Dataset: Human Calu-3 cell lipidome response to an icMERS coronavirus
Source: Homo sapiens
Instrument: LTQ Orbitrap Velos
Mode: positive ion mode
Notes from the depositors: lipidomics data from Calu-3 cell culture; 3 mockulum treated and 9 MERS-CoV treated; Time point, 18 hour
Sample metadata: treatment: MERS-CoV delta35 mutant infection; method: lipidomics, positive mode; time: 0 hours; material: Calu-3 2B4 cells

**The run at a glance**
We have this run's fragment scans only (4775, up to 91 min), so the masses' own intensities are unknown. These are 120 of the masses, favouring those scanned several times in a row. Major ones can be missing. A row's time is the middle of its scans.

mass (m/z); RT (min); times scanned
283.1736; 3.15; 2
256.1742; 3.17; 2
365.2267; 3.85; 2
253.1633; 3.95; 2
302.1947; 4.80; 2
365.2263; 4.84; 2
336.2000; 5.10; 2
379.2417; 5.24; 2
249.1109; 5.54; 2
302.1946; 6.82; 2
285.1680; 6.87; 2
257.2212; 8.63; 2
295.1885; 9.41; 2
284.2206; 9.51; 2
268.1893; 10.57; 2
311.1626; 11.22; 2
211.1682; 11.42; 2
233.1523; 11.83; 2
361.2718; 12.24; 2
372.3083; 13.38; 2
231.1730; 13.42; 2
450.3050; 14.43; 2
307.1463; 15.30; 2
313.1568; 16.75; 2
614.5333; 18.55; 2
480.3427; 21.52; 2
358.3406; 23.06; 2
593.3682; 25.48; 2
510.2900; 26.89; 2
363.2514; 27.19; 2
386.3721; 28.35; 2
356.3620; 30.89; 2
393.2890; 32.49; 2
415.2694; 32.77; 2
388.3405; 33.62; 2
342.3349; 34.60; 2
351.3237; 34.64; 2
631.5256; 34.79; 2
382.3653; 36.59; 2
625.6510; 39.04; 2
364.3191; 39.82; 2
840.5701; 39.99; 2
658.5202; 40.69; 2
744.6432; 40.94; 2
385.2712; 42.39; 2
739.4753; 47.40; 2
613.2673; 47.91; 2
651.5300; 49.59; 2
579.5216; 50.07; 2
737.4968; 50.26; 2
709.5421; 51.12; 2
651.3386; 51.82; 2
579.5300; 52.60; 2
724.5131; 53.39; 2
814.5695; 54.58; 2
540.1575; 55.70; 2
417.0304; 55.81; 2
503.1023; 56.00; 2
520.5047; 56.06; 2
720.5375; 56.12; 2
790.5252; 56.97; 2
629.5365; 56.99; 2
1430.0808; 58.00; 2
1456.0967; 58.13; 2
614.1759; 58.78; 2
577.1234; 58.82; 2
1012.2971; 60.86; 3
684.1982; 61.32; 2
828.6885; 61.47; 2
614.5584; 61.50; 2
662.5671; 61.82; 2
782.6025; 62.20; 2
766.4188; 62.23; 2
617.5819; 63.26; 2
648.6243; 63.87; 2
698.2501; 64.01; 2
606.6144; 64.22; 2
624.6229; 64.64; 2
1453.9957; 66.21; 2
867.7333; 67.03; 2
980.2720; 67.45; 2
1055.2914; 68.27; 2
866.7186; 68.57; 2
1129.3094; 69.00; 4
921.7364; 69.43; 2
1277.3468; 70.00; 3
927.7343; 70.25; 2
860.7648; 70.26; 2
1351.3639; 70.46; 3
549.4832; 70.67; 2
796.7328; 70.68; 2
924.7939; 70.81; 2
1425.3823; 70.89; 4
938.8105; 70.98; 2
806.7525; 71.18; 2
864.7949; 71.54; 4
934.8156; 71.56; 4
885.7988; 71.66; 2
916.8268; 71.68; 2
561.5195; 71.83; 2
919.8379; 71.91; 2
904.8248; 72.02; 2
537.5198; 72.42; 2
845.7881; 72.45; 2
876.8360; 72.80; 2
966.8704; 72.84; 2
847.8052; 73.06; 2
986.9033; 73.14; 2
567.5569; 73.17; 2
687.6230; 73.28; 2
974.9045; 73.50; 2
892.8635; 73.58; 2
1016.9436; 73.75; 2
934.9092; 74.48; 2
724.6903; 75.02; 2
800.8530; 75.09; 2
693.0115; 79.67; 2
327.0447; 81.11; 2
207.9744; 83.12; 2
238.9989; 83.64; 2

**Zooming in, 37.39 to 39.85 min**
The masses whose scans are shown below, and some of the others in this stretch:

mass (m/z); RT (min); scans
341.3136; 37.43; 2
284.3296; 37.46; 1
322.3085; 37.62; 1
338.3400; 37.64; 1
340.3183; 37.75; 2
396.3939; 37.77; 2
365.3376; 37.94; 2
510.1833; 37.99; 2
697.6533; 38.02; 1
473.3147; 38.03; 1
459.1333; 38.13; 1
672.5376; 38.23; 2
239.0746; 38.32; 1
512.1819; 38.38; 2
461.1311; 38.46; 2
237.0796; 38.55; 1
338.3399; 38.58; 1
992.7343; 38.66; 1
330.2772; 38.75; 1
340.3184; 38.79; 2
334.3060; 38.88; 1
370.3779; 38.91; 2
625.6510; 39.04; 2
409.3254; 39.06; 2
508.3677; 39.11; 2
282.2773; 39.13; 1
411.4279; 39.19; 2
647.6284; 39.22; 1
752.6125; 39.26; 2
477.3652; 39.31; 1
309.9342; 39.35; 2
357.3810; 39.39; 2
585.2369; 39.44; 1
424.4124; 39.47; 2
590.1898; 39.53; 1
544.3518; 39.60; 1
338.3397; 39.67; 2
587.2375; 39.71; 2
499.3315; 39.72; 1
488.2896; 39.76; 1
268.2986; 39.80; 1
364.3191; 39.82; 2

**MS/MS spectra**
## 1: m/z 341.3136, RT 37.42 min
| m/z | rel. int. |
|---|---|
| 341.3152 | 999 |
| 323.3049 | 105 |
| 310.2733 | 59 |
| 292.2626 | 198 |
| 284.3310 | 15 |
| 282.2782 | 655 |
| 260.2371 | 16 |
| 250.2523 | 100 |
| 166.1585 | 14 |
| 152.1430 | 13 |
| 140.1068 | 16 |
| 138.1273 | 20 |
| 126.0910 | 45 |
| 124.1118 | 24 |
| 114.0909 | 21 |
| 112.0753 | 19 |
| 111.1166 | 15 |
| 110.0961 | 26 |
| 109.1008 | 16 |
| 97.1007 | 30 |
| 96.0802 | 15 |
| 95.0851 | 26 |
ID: Likely formula C20H40N2O2 ([M+H]+, ion C20H41N2O2+). Confidence 0.92.
Fragment ions:
- 341.3152 C20H41N2O2+ (precursor)
- 323.3049 C20H39N2O+ (H2O lost)
- 310.2733 C19H36NO2+ (CH5N lost)
- 292.2626 C19H34NO+
- 282.2782 C18H36NO+ (C2H5NO lost)
- 250.2523 C17H32N+ (C3H9NO2 lost)
- 126.0910 C7H12NO+
- 97.1007 C7H13+

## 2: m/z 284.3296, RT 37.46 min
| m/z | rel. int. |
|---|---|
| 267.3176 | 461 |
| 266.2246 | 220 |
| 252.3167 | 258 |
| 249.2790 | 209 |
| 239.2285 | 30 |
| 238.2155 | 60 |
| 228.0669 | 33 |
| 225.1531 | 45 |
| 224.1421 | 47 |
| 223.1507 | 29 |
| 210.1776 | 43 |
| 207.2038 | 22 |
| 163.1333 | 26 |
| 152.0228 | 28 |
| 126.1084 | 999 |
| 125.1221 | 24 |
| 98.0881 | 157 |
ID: Ion formula probably C19H42N+. Some main peaks are unassigned, so the spectrum may be mixed.

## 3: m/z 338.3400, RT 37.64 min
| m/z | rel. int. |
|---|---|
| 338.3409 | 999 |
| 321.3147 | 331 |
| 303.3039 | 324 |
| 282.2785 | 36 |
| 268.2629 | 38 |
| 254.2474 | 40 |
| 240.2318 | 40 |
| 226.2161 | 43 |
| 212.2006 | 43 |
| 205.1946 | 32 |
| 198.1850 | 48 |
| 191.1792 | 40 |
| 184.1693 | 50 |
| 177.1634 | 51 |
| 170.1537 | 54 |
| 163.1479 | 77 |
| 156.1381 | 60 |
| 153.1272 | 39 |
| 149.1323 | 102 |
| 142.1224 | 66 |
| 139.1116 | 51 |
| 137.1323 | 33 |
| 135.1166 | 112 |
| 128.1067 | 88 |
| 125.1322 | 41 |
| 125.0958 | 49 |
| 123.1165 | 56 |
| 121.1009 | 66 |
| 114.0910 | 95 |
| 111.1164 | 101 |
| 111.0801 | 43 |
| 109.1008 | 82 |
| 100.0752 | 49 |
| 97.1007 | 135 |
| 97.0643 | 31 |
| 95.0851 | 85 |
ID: [M+H]+ of FA 22:1 amide, C22H43NO; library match, given at the level the spectrum supports.
Fragment ions:
- 338.3409 C22H44NO+ (precursor)
- 321.3147 C22H41O+ (NH3 lost)
- 303.3039 C22H39+ (H2O + NH3 lost)
- 282.2785 C18H36NO+ (C4H8 lost)
- 268.2629 C17H34NO+ (C5H10 lost)
- 254.2474 C16H32NO+ (C6H12 lost)
- 240.2318 C15H30NO+ (C7H14 lost)
- 226.2161 C14H28NO+
- 212.2006 C13H26NO+
- 198.1850 C12H24NO+
- 184.1693 C11H22NO+
- 177.1634 C13H21+
- 170.1537 C10H20NO+
- 163.1479 C12H19+
- 156.1381 C9H18NO+
- 153.1272 C10H17O+
- 149.1323 C11H17+
- 142.1224 C8H16NO+
- 139.1116 C9H15O+
- 137.1323 C10H17+
- 135.1166 C10H15+
- 128.1067 C7H14NO+
- 125.1322 C9H17+
- 123.1165 C9H15+
- 121.1009 C9H13+
- 114.0910 C6H12NO+
- 111.1164 C8H15+
- 109.1008 C8H13+
- 97.1007 C7H13+

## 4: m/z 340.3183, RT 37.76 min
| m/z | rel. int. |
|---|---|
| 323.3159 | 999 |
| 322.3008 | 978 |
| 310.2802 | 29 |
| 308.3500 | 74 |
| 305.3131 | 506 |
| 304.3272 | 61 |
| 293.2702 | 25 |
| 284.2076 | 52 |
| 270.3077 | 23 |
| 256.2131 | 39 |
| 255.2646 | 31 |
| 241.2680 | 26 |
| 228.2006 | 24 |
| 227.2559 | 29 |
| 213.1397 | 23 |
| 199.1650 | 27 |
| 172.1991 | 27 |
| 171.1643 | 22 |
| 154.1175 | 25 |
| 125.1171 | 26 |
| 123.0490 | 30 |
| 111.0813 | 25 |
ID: Ion formula probably C21H42NO2+. Some main peaks are unassigned, so the spectrum may be mixed.

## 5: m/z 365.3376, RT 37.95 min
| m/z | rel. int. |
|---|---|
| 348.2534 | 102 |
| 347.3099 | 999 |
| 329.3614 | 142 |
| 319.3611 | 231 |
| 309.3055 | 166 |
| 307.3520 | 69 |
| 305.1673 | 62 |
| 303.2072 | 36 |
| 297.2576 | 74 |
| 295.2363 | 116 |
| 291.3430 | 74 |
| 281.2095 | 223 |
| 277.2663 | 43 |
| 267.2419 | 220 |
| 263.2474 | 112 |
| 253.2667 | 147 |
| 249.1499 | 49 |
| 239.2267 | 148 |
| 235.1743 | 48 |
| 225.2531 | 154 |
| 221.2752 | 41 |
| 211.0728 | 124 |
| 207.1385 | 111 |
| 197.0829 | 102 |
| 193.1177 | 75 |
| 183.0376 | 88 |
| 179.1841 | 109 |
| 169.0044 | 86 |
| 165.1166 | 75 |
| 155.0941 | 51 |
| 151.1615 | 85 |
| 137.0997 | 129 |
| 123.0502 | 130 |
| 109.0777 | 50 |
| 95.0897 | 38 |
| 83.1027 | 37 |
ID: The ion is C24H45O2+. This scan alone may not settle the call. Some main peaks are unassigned, so the spectrum may be mixed.

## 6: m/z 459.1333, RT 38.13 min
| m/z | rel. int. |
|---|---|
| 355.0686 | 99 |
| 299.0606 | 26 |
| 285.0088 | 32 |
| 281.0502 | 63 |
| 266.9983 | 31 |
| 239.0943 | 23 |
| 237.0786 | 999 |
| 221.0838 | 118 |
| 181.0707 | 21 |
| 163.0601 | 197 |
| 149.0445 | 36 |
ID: Tentative formulas, best first: C20H24N2NaO9+, score 0.08.

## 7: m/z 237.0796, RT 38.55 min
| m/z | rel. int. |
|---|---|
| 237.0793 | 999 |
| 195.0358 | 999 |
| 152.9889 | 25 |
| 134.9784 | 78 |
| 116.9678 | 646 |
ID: Likely calcium adduct ion: CaC8H21O3S+. Confidence 0.93.

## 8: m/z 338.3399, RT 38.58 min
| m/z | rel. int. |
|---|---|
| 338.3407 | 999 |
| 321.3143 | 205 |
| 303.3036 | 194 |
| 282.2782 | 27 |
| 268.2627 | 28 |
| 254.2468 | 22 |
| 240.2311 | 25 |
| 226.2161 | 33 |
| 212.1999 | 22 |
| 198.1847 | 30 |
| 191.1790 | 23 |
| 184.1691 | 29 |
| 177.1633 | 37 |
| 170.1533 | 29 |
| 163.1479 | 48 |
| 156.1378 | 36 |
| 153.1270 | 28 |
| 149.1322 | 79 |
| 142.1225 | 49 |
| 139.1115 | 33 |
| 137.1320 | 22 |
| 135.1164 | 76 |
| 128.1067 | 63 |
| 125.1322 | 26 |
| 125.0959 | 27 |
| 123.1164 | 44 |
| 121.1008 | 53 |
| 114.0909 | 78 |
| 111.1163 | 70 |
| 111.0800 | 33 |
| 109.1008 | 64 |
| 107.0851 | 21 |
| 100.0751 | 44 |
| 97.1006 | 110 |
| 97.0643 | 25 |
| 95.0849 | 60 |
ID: C22H43NO, seen as [M+H]+: FA 22:1 amide.
Fragment ions:
- 338.3407 C22H44NO+ (precursor)
- 321.3143 C22H41O+ (NH3 lost)
- 303.3036 C22H39+ (H2O + NH3 lost)
- 282.2782 C18H36NO+ (C4H8 lost)
- 268.2627 C17H34NO+ (C5H10 lost)
- 254.2468 C16H32NO+ (C6H12 lost)
- 240.2311 C15H30NO+ (C7H14 lost)
- 226.2161 C14H28NO+
- 212.1999 C13H26NO+
- 198.1847 C12H24NO+
- 184.1691 C11H22NO+
- 177.1633 C13H21+
- 170.1533 C10H20NO+
- 163.1479 C12H19+
- 156.1378 C9H18NO+
- 153.1270 C10H17O+
- 149.1322 C11H17+
- 142.1225 C8H16NO+
- 139.1115 C9H15O+
- 137.1320 C10H17+
- 135.1164 C10H15+
- 128.1067 C7H14NO+
- 125.1322 C9H17+
- 125.0959 C8H13O+
- 123.1164 C9H15+
- 121.1008 C9H13+
- 114.0909 C6H12NO+
- 111.1163 C8H15+
- 111.0800 C7H11O+
- 109.1008 C8H13+
- 107.0851 C8H11+
- 100.0751 C5H10NO+
- 97.1006 C7H13+
- 97.0643 C6H9O+
- 95.0849 C7H11+

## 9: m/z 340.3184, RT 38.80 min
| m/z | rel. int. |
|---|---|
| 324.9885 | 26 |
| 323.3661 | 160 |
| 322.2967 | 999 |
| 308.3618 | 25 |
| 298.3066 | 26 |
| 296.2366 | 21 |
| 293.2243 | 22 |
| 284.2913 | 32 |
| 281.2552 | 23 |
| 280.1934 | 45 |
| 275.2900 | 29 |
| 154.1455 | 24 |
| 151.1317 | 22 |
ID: The ion is C21H42NO2+. This scan alone may not settle the call. Some main peaks are unassigned, so the spectrum may be mixed.

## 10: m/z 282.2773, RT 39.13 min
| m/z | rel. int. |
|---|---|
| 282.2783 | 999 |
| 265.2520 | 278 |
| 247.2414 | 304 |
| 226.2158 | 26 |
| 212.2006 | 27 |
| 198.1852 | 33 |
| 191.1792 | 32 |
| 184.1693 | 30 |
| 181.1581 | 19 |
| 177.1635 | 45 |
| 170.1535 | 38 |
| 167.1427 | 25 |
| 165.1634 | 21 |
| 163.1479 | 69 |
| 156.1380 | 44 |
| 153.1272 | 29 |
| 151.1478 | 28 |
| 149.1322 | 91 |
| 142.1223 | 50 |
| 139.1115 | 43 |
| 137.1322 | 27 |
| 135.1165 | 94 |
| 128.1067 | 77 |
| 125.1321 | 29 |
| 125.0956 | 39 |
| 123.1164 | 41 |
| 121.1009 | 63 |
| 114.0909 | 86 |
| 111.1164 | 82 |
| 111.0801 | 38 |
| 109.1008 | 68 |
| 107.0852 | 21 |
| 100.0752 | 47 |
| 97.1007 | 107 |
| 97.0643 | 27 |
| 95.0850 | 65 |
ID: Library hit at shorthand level: FA 18:1 amide | C18H35NO | [M+H]+.
Fragment ions:
- 282.2783 C18H36NO+ (precursor)
- 265.2520 C18H33O+ (NH3 lost)
- 247.2414 C18H31+ (H2O + NH3 lost)
- 226.2158 C14H28NO+ (C4H8 lost)
- 212.2006 C13H26NO+ (C5H10 lost)
- 198.1852 C12H24NO+ (C6H12 lost)
- 184.1693 C11H22NO+ (C7H14 lost)
- 181.1581 C12H21O+
- 170.1535 C10H20NO+
- 167.1427 C11H19O+
- 165.1634 C12H21+
- 156.1380 C9H18NO+
- 153.1272 C10H17O+
- 151.1478 C11H19+
- 149.1322 C11H17+
- 142.1223 C8H16NO+
- 139.1115 C9H15O+
- 137.1322 C10H17+
- 135.1165 C10H15+
- 128.1067 C7H14NO+
- 125.1321 C9H17+
- 125.0956 C8H13O+
- 123.1164 C9H15+
- 121.1009 C9H13+
- 114.0909 C6H12NO+
- 111.1164 C8H15+
- 111.0801 C7H11O+
- 109.1008 C8H13+
- 107.0852 C8H11+
- 100.0752 C5H10NO+
- 97.1007 C7H13+
- 97.0643 C6H9O+
- 95.0850 C7H11+

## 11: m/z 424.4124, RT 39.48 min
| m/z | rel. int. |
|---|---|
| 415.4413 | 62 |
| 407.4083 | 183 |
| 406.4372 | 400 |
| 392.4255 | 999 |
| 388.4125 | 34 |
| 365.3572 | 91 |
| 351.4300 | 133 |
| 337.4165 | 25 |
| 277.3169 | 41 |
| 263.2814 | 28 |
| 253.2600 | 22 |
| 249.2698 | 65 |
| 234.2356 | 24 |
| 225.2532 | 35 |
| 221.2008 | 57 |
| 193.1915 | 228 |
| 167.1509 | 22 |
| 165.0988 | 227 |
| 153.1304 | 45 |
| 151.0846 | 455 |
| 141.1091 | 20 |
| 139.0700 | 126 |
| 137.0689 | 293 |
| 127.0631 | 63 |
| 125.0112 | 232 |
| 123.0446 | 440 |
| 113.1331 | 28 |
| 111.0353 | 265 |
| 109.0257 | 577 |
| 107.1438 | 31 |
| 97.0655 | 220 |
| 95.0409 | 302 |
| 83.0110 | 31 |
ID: Ion formula probably C27H54NO2+. Some main peaks are unassigned, so the spectrum may be mixed.

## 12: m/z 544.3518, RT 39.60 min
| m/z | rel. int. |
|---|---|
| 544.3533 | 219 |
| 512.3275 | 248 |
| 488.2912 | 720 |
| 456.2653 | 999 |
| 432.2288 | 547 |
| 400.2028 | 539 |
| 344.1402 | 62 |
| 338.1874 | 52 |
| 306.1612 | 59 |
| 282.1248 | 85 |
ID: Tentative formulas, best first: C32H51NO4P+, score 0.38. Precursor loses CH4O to 512.3275, C4H8 to 488.2912.

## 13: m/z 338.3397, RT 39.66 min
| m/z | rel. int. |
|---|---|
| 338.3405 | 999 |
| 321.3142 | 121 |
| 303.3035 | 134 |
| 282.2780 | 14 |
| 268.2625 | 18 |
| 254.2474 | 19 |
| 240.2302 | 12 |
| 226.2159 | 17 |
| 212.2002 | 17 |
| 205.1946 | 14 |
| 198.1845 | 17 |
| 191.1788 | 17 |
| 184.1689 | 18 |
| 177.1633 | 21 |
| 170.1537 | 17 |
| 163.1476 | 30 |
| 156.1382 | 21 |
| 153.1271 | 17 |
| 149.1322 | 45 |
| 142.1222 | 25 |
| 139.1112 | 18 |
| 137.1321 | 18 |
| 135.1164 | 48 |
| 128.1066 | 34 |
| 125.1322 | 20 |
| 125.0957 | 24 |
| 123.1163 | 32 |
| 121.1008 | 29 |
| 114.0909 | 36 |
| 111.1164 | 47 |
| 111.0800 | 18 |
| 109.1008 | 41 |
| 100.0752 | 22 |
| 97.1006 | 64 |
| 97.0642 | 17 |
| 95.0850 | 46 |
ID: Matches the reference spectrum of FA 22:1 amide: C22H43NO, ion [M+H]+.
Fragment ions:
- 338.3405 C22H44NO+ (precursor)
- 321.3142 C22H41O+ (NH3 lost)
- 303.3035 C22H39+ (H2O + NH3 lost)
- 282.2780 C18H36NO+ (C4H8 lost)
- 268.2625 C17H34NO+ (C5H10 lost)
- 254.2474 C16H32NO+ (C6H12 lost)
- 226.2159 C14H28NO+
- 212.2002 C13H26NO+
- 198.1845 C12H24NO+
- 184.1689 C11H22NO+
- 177.1633 C13H21+
- 170.1537 C10H20NO+
- 163.1476 C12H19+
- 156.1382 C9H18NO+
- 153.1271 C10H17O+
- 149.1322 C11H17+
- 142.1222 C8H16NO+
- 139.1112 C9H15O+
- 137.1321 C10H17+
- 135.1164 C10H15+
- 128.1066 C7H14NO+
- 125.1322 C9H17+
- 123.1163 C9H15+
- 121.1008 C9H13+
- 114.0909 C6H12NO+
- 111.1164 C8H15+
- 109.1008 C8H13+
- 97.1006 C7H13+

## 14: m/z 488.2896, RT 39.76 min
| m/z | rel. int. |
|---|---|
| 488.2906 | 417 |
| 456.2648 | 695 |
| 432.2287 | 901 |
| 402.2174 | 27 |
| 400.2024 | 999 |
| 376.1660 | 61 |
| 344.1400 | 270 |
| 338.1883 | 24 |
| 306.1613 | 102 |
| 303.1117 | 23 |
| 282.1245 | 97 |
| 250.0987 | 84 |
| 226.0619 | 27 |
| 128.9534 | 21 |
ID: Precursor loses CH4O to 456.2648, C4H8 to 432.2287.

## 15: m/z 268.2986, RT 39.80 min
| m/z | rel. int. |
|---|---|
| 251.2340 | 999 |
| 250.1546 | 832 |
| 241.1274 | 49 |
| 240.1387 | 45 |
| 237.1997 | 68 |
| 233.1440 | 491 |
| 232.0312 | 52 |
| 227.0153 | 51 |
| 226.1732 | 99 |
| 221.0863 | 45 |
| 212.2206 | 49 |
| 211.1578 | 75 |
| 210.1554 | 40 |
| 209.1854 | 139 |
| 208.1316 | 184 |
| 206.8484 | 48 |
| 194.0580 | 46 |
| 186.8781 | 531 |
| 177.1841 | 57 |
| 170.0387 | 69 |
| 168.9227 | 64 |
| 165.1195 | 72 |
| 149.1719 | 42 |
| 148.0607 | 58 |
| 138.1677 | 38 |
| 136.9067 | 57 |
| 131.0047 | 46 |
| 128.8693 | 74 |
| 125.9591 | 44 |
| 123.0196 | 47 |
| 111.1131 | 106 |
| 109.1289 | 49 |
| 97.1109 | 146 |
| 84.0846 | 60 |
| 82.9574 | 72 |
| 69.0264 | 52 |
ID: Ion formula probably C18H38N+. Some main peaks are unassigned, so the spectrum may be mixed.

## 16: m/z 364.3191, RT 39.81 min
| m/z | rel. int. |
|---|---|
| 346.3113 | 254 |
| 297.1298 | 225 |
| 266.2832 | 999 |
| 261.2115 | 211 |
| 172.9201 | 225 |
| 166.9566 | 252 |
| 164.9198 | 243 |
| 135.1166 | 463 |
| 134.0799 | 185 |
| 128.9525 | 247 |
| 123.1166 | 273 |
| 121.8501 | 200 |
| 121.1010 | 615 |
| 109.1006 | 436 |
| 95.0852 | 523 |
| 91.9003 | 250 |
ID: The ion is C23H42NO2+. Confidence 1.00.
Fragment ions:
- 346.3113 C23H40NO+ (H2O lost)
- 266.2832 C18H36N+ (C5H6O2 lost)
- 135.1166 C10H15+
- 123.1166 C9H15+
- 121.1010 C9H13+
- 109.1006 C8H13+
- 95.0852 C7H11+

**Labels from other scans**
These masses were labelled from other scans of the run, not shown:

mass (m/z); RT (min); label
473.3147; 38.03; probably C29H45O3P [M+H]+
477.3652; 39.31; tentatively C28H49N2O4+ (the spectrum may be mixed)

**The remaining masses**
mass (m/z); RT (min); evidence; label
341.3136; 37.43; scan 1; probably C20H40N2O2 [M+H]+
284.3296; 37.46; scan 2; tentatively C19H42N+ (the spectrum may be mixed)
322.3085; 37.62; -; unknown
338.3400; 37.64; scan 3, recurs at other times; putatively FA 22:1 amide, C22H43NO [M+H]+, usually a lab contaminant (perhaps background, or a peak's tail)
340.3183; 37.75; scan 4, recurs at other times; tentatively C21H42NO2+ (the spectrum may be mixed) (perhaps background, or a peak's tail)
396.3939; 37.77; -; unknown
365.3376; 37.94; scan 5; probably C24H45O2+ (the spectrum may be mixed)
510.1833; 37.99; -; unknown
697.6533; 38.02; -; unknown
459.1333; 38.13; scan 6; unknown
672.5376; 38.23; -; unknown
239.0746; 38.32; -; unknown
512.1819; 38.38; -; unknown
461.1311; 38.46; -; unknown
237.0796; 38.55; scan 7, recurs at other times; probably a calcium adduct ion (perhaps background, or a peak's tail)
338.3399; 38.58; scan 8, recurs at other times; putatively FA 22:1 amide, C22H43NO [M+H]+, usually a lab contaminant (perhaps background, or a peak's tail)
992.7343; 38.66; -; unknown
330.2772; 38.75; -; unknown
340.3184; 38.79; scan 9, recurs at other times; probably C21H42NO2+ (the spectrum may be mixed) (perhaps background, or a peak's tail)
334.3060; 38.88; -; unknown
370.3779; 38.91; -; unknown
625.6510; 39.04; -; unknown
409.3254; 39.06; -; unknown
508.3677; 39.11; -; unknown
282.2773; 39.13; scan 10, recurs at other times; putatively FA 18:1 amide, C18H35NO [M+H]+, usually a lab contaminant (perhaps background, or a peak's tail)
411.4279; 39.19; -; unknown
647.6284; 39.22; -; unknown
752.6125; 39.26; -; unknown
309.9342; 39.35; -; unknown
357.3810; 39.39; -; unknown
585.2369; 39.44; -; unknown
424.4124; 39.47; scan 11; tentatively C27H54NO2+ (the spectrum may be mixed)
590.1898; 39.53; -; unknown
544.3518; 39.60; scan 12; unknown
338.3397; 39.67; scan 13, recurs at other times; putatively FA 22:1 amide, C22H43NO [M+H]+, usually a lab contaminant (perhaps background, or a peak's tail)
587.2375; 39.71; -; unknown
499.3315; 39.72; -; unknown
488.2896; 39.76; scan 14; unknown
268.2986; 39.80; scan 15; tentatively C18H38N+ (the spectrum may be mixed)
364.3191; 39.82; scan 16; C23H42NO2+